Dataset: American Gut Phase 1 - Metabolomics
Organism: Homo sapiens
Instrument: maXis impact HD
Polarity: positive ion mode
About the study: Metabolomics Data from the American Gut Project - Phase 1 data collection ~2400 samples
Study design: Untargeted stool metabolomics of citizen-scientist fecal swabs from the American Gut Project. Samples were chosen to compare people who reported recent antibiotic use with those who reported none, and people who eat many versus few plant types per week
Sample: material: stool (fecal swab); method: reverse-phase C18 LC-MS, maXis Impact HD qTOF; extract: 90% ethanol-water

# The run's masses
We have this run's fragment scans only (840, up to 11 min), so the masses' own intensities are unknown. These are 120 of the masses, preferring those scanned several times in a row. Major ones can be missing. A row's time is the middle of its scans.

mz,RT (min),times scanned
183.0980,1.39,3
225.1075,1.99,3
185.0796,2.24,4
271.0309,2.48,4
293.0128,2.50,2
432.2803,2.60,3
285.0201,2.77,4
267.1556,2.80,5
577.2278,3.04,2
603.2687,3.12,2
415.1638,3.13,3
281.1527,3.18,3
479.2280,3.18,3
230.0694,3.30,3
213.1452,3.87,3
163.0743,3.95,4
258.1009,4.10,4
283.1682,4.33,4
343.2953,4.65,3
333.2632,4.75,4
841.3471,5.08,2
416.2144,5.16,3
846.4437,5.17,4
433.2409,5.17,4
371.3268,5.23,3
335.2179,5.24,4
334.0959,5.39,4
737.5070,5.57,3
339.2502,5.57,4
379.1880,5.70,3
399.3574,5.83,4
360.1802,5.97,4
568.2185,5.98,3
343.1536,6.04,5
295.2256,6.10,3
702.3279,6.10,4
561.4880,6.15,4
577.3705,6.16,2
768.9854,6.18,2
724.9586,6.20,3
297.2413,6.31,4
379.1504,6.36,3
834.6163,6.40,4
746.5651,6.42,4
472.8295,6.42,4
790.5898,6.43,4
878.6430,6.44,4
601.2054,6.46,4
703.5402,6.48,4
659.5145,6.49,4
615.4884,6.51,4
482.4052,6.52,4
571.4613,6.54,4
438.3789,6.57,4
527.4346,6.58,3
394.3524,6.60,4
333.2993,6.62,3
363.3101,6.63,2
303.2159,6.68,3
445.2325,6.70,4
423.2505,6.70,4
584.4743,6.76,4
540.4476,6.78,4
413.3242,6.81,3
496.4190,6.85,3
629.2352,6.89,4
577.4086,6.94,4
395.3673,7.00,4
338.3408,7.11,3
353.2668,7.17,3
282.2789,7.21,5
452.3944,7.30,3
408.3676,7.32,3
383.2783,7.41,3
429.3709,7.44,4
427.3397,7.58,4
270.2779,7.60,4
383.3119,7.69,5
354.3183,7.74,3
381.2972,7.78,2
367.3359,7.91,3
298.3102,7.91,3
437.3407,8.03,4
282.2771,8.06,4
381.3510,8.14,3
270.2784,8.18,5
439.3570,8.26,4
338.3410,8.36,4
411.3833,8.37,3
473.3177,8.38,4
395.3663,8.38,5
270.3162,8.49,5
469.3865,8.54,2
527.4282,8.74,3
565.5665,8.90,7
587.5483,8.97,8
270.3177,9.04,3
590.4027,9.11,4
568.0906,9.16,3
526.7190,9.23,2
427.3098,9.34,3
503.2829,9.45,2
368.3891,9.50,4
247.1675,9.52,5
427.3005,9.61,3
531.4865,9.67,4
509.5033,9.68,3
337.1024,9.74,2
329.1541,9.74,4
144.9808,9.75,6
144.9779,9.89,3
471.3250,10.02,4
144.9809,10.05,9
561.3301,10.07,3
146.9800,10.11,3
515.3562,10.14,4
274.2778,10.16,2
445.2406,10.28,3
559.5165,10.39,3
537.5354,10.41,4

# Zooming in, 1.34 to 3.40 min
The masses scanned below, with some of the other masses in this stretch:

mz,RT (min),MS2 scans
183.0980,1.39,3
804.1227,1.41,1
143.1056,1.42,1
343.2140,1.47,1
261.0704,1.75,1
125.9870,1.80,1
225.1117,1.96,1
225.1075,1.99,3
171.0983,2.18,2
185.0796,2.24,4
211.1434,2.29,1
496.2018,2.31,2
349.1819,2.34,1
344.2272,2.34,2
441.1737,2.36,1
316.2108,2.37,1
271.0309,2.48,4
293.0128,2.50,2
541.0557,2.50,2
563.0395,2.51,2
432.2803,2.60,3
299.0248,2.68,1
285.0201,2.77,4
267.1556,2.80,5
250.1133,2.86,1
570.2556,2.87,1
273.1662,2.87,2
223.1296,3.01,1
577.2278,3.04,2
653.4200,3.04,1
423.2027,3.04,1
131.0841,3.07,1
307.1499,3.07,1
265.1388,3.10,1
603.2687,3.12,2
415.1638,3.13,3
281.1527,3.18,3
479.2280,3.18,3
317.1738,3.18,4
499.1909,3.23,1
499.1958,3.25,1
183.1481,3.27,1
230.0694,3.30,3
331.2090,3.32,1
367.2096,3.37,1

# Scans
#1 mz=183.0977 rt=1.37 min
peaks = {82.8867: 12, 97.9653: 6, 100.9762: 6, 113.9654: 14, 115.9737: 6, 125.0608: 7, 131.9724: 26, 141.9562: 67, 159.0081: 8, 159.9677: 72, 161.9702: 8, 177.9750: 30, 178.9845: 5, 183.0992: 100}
Likely inorganic or metal-containing ion. (p = 0.80)

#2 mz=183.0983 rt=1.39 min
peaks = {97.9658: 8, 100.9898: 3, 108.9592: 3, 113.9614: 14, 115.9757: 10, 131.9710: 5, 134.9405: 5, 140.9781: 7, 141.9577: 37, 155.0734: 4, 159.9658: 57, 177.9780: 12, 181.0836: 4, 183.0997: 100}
Likely inorganic or metal-containing ion. (p = 0.80)

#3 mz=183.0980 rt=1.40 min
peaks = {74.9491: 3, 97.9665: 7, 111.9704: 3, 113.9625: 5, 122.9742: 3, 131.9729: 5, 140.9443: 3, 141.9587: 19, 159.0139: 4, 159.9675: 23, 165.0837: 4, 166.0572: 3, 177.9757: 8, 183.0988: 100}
Likely inorganic or metal-containing ion. (p = 0.80)

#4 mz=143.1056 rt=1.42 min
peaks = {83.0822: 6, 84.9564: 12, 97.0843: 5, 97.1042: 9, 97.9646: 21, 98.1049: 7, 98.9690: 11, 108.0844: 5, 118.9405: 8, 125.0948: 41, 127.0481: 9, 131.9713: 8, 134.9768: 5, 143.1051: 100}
Ion formula probably C8H15O2+. A better scan would help confirm this.

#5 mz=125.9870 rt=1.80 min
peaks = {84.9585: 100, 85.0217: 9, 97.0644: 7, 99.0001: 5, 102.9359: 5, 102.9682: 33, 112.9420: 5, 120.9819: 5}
Probably not a sample metabolite as such: calcium adduct ion, CaC3H4NO2+. (p = 0.65)

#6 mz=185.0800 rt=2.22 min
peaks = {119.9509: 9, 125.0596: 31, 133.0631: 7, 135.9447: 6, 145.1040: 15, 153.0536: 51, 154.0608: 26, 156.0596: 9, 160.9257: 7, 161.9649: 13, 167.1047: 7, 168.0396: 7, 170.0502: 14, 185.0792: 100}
Ion formula probably C9H13O4+.

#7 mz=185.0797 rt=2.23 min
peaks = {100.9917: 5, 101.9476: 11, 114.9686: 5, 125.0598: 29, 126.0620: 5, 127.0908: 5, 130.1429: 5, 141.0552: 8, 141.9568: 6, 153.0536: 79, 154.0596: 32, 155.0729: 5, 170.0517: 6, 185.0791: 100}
Likely 3,4,5-Trimethoxyphenol, COc1cc(O)cc(OC)c1OC or a close isomer (C9H12O4, [M+H]+). (p = 0.76). Likely class: Phenols.
Peak formulas, by exact mass: 125.0598: C7H9O2+ (C2H4O2 lost); 141.0552: C7H9O3+ (C2H4O lost); 153.0536: C8H9O3+ (CH4O lost); 185.0791: C9H13O4+ precursor
Ranked candidates for C9H12O4 [M+H]+: 3,4,5-Trimethoxyphenol, COc1cc(O)cc(OC)c1OC: 0.33; 2,4,5-trimethoxyphenol, COc1cc(OC)c(OC)cc1O: 0.15; 2,3,5-trimethoxyphenol, COc1cc(O)c(OC)c(OC)c1: 0.04; 2,4,6-Trimethoxyphenol, COc1cc(OC)c(O)c(OC)c1: 0.04; other: 0.44

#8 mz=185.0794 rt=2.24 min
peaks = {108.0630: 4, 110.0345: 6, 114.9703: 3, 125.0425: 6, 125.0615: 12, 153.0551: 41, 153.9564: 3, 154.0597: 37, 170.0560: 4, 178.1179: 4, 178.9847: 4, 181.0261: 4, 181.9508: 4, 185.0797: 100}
Composition C9H13O4+; not identified further. A better scan would help confirm this.

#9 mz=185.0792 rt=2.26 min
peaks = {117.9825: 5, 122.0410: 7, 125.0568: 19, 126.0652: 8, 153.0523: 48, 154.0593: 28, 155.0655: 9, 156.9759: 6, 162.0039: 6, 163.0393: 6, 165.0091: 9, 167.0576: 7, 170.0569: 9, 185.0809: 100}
Losses from the precursor: CH4O to 153.0523, C2H4O2 to 125.0568. Fragments with one fitting formula: 126.0652 C5H8N3O+.

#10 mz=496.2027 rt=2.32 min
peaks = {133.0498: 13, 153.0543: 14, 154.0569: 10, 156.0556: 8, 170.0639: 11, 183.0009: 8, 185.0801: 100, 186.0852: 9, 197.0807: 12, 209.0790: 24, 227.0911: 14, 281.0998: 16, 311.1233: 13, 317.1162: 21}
Ion C20H34NO13+, likely [M+NH4]+ of C20H30O13; structure open. (p = 0.99).
Peak formulas, by exact mass: 133.0498: C5H9O4+; 153.0543: C8H9O3+; 185.0801: C9H13O4+; 197.0807: C10H13O4+; 227.0911: C11H15O5+
Ranked candidates for C20H30O13 [M+NH4]+: COc1cc(OC2OC(COC3OCC(O)C(O)C3O)C(O)C(O)C2O)cc(OC)c1OC: 0.14; COc1cc(OC2OC(COC3OC(CO)C(O)C3O)C(O)C(O)C2O)cc(OC)c1OC: 0.11; Kelampayoside A, COc1cc(OC2OC(COC3OCC(O)(CO)C3O)C(O)C(O)C2O)cc(OC)c1OC: 0.07; other: 0.68

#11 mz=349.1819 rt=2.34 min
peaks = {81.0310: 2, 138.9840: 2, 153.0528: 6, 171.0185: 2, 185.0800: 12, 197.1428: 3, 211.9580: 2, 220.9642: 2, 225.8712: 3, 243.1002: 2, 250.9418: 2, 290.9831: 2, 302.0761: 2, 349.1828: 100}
Ion formula probably C14H30NaO8+. Another ion of the same compound would help confirm this.

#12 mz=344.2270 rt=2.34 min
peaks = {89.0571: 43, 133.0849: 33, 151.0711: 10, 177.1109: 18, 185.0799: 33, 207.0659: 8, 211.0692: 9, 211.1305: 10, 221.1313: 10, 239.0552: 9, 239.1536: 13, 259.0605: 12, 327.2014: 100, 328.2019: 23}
Tentatively heptaethylene glycol, OCCOCCOCCOCCOCCOCCOCCO (C14H30O8, [M+NH4]+). (p = 0.61).
Peak formulas, by exact mass: 133.0849: C6H13O3+; 177.1109: C8H17O4+; 185.0799: C9H13O4+; 327.2014: C14H31O8+ (NH3 lost)
Ranked candidates for C14H30O8 [M+NH4]+: heptaethylene glycol, OCCOCCOCCOCCOCCOCCOCCO: 0.61; other: 0.39

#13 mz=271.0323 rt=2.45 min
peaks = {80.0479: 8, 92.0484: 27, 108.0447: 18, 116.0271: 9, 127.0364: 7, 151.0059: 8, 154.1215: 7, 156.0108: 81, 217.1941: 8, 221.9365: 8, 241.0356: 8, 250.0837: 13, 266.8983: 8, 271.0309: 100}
[M+H]+ of C9H10N4O2S2, probably sulfamethizole, Cc1nnc(NS(=O)(=O)c2ccc(N)cc2)s1. (p = 0.84).
Peak formulas, by exact mass: 92.0484: C6H6N+ (*c1ccc(N)cc1); 108.0447: C6H6NO+ (C3H5N3OS2 lost); 116.0271: C3H6N3S+ (C6H5NO2S lost); 156.0108: C6H6NO2S+ (*S(=O)(=O)c1ccc(N)cc1); 271.0309: C9H11N4O2S2+ precursor
Ranked candidates for C9H10N4O2S2 [M+H]+: sulfamethizole, Cc1nnc(NS(=O)(=O)c2ccc(N)cc2)s1: 0.84; other: 0.16

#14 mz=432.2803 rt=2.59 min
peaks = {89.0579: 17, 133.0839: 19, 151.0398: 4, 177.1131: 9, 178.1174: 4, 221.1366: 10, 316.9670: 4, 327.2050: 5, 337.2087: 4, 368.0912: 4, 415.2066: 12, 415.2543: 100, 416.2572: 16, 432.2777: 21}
Tentatively Nonaethylene glycol, OCCOCCOCCOCCOCCOCCOCCOCCOCCO (C18H38O10, [M+NH4]+). Another ion of the same compound would help confirm this. (p = 0.54).
Peak formulas, by exact mass: 221.1366: C10H21O5+; 415.2543: C18H39O10+ (NH3 lost); 432.2777: C18H42NO10+ precursor

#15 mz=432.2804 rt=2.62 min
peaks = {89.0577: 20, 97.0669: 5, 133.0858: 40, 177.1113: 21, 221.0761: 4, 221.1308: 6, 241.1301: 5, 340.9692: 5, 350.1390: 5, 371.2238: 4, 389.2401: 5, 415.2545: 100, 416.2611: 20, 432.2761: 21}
Tentatively Nonaethylene glycol, OCCOCCOCCOCCOCCOCCOCCOCCOCCO (C18H38O10, [M+NH4]+). Another ion of the same compound would help confirm this. (p = 0.55).
Peak formulas, by exact mass: 133.0858: C6H13O3+; 177.1113: C8H17O4+; 221.1308: C17H17+; 415.2545: C18H39O10+ (NH3 lost); 432.2761: C18H42NO10+ precursor

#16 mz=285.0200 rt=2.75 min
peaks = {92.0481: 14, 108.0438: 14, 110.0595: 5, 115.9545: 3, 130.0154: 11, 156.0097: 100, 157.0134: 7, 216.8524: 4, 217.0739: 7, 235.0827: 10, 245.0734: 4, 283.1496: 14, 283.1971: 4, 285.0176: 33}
[M+H]+ of C10H9ClN4O2S, probably Sulfachloropyridazine, Nc1ccc(S(=O)(=O)Nc2ccc(Cl)nn2)cc1. (p = 0.86).
Peak formulas, by exact mass: 108.0438: C6H6NO+ (C4H4ClN3OS lost); 110.0595: C6H8NO+ (C4H2ClN3OS lost); 130.0154: C4H5ClN3+ (*Nc1ccc(Cl)nn1); 156.0097: C4H4N4OS+•; 285.0176: C10H10ClN4O2S+ precursor
Ranked candidates for C10H9ClN4O2S [M+H]+: Sulfachloropyridazine, Nc1ccc(S(=O)(=O)Nc2ccc(Cl)nn2)cc1: 0.86; Sulfaclozine, Nc1ccc(S(=O)(=O)Nc2cncc(Cl)n2)cc1: 0.04; other: 0.10

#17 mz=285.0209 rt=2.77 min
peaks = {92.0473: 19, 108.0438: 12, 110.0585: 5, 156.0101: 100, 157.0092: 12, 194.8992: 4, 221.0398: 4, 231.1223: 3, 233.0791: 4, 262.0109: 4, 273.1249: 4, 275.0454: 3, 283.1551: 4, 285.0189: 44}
Tentatively Sulfachloropyridazine, Nc1ccc(S(=O)(=O)Nc2ccc(Cl)nn2)cc1 (C10H9ClN4O2S, [M+H]+). (p = 0.54). Likely class: Benzene and substituted derivatives. A better scan would help confirm this.
Peak formulas, by exact mass: 108.0438: C6H6NO+ (C4H4ClN3OS lost); 285.0189: C10H10ClN4O2S+ precursor
Ranked candidates for C10H9ClN4O2S [M+H]+: Sulfachloropyridazine, Nc1ccc(S(=O)(=O)Nc2ccc(Cl)nn2)cc1: 0.54; Sulfaclozine, Nc1ccc(S(=O)(=O)Nc2cncc(Cl)n2)cc1: 0.32; other: 0.14

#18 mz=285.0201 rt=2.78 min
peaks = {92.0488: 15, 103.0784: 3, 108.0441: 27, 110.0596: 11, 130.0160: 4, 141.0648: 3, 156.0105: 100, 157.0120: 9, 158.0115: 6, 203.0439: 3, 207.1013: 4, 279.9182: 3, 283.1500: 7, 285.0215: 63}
[M+H]+ of C10H9ClN4O2S, probably Sulfachloropyridazine, Nc1ccc(S(=O)(=O)Nc2ccc(Cl)nn2)cc1. (p = 0.88).
Peak formulas, by exact mass: 92.0488: C6H6N+ (*c1ccc(N)cc1); 108.0441: C6H6NO+ (C4H4ClN3OS lost); 110.0596: C6H8NO+ (C4H2ClN3OS lost); 130.0160: C4H5ClN3+ (*Nc1ccc(Cl)nn1); 156.0105: C6H6NO2S+ (*S(=O)(=O)c1ccc(N)cc1); 158.0115: C5H5ClN3O+ (C5H5NOS lost); 285.0215: C10H10ClN4O2S+ precursor
Ranked candidates for C10H9ClN4O2S [M+H]+: Sulfachloropyridazine, Nc1ccc(S(=O)(=O)Nc2ccc(Cl)nn2)cc1: 0.88; Sulfaclozine, Nc1ccc(S(=O)(=O)Nc2cncc(Cl)n2)cc1: 0.04; other: 0.08

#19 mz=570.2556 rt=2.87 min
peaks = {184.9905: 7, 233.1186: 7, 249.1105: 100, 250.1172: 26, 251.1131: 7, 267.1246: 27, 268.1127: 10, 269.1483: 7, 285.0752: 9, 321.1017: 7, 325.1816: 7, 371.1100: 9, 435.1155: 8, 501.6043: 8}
Composition C27H40NO12+; not identified further. (p = 0.96).
Peak formulas, by exact mass: 249.1105: C14H17O4+; 267.1246: C17H17NO2+•; 268.1127: C20H14N+; 285.0752: C16H13O5+; 321.1017: C9H21O12+

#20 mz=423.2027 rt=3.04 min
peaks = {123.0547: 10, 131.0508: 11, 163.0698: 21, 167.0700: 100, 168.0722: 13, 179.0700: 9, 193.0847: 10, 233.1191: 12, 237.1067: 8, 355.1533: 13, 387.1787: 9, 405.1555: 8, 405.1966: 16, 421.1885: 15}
Ion formula probably C22H31O8+. (p = 0.58).
Peak formulas, by exact mass: 167.0700: C9H11O3+; 179.0700: C10H11O3+; 193.0847: C11H13O3+; 355.1533: C21H23O5+; 387.1787: C22H27O6+ (2 H2O lost)
Ranked candidates for C22H30O8 [M+H]+: 5,5'-Dimethoxysecoisolariciresinol, COc1cc(CC(CO)C(CO)Cc2cc(OC)c(O)c(OC)c2)cc(OC)c1O: 0.29; other: 0.71

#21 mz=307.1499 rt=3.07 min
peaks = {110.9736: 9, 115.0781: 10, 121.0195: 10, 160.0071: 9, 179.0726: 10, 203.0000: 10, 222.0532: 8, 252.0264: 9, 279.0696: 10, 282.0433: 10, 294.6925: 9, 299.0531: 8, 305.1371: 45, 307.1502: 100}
Ion formula probably C15H24NaO5+. Another ion of the same compound would help confirm this.

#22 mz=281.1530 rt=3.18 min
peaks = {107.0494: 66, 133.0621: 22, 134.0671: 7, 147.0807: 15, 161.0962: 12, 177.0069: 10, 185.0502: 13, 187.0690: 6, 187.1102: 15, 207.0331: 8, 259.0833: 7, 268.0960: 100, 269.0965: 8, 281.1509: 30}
Ion formula probably C19H21O2+. A better scan would help confirm this.

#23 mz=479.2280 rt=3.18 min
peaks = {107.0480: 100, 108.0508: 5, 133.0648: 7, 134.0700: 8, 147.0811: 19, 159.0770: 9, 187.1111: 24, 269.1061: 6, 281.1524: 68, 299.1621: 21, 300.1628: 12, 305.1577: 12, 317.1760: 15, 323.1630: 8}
Tentatively OCC1OC(OC(CCc2ccc(O)cc2)CC(O)CCc2ccc(O)cc2)C(O)C(O)C1O or a related isomer (C25H34O9, [M+H]+). (p = 0.51). Likely class: Diarylheptanoids.
Peak formulas, by exact mass: 107.0480: C7H7O+; 133.0648: C9H9O+; 147.0811: C10H11O+; 187.1111: C13H15O+; 281.1524: C19H21O2+ (C6H14O7 lost); 299.1621: C19H23O3+ (C6H12O6 lost); 305.1577: C14H25O7+ (C11H10O2 lost); 317.1760: C19H25O4+ (C6H10O5 lost)
Ranked candidates for C25H34O9 [M+H]+: OCC1OC(OC(CCc2ccc(O)cc2)CC(O)CCc2ccc(O)cc2)C(O)C(O)C1O: 0.32; OCC1OC(OC(CCc2ccc(O)cc2)C(O)CCCc2ccc(O)cc2)C(O)C(O)C1O: 0.04; other: 0.64

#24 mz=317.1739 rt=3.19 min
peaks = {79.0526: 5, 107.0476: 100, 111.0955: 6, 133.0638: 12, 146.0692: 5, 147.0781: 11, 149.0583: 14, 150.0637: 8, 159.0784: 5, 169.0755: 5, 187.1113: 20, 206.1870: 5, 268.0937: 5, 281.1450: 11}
Ion formula probably C19H25O4+.

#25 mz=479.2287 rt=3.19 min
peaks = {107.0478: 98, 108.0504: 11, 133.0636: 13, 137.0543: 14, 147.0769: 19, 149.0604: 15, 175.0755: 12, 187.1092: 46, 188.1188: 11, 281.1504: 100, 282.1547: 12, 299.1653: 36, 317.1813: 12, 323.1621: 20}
Losses from the precursor: C6H12O6 to 299.1653.

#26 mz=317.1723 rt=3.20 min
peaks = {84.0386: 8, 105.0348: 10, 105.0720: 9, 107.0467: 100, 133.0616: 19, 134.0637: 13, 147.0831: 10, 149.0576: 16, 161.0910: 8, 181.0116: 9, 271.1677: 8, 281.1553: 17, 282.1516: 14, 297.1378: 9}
Ion formula probably C17H26NaO4+. (p = 0.84).
Peak formulas, by exact mass: 107.0467: C5H8NaO+; 133.0616: C7H10NaO+ (C10H16O3 lost); 149.0576: C7H10NaO2+ (C10H16O2 lost); 271.1677: C16H24NaO2+ (CH2O2 lost)

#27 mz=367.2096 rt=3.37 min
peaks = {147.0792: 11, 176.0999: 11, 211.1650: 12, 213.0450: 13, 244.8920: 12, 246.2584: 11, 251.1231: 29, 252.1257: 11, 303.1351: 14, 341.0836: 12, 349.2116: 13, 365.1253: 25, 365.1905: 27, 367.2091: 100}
Ion formula probably C20H31O6+. A better scan would help confirm this. Much of the strong signal is not assigned to this ion.

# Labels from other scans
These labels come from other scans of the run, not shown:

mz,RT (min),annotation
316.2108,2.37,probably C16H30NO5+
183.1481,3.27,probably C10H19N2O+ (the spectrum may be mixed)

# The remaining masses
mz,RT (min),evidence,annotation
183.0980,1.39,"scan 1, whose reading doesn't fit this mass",unknown
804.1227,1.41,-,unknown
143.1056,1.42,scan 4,tentatively C8H15O2+
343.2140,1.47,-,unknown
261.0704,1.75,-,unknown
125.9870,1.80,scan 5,probably a calcium adduct ion
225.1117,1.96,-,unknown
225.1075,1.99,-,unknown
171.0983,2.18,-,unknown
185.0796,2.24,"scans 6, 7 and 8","likely 3,4,5-Trimethoxyphenol or an isomer, C9H12O4 [M+H]+"
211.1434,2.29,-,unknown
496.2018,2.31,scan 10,probably C20H30O13 [M+NH4]+
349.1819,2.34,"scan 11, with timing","probably [M+Na]+ of the molecule that gives 344.2272 (tentatively heptaethylene glycol), usually a lab contaminant"
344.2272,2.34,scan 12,"tentatively heptaethylene glycol, C14H30O8 [M+NH4]+, usually a lab contaminant"
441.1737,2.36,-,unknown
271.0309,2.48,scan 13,"likely sulfamethizole, C9H10N4O2S2 [M+H]+, often an added standard"
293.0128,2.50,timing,"probably [M+Na]+ of the molecule that gives 271.0309 (likely sulfamethizole), often an added standard"
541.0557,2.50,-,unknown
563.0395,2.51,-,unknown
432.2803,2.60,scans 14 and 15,"tentatively Nonaethylene glycol, C18H38O10 [M+NH4]+, usually a lab contaminant"
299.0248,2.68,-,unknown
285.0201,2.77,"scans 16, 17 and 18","likely Sulfachloropyridazine, C10H9ClN4O2S [M+H]+, often an added standard"
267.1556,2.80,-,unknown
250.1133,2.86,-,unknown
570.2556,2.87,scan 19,C27H40NO12+
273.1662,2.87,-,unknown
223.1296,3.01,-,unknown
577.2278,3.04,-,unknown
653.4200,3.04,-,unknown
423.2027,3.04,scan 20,tentatively C22H31O8+
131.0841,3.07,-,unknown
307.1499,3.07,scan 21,tentatively C15H24NaO5+
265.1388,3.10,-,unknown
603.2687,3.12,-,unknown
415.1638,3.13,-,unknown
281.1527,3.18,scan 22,tentatively C19H21O2+
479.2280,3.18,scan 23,"tentatively OCC1OC(OC(CCc2ccc(O)cc2)CC(O)CCc2ccc(O)cc2)C(O)C(O)C1O or an isomer, C25H34O9 [M+H]+"
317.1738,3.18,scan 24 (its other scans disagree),tentatively C19H25O4+
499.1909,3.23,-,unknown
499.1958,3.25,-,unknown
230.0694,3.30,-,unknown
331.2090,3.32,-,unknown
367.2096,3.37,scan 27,tentatively C20H31O6+ (the spectrum may be mixed)

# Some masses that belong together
- At 2.34 min, 2 masses probably come from one molecule, tentatively heptaethylene glycol (C14H30O8), usually a lab contaminant: 344.2272 [M+NH4]+ and 349.1819 [M+Na]+.
- At 2.48 min, 2 masses probably come from one molecule, likely sulfamethizole (C9H10N4O2S2), often an added standard: 271.0309 [M+H]+ and 293.0128 [M+Na]+.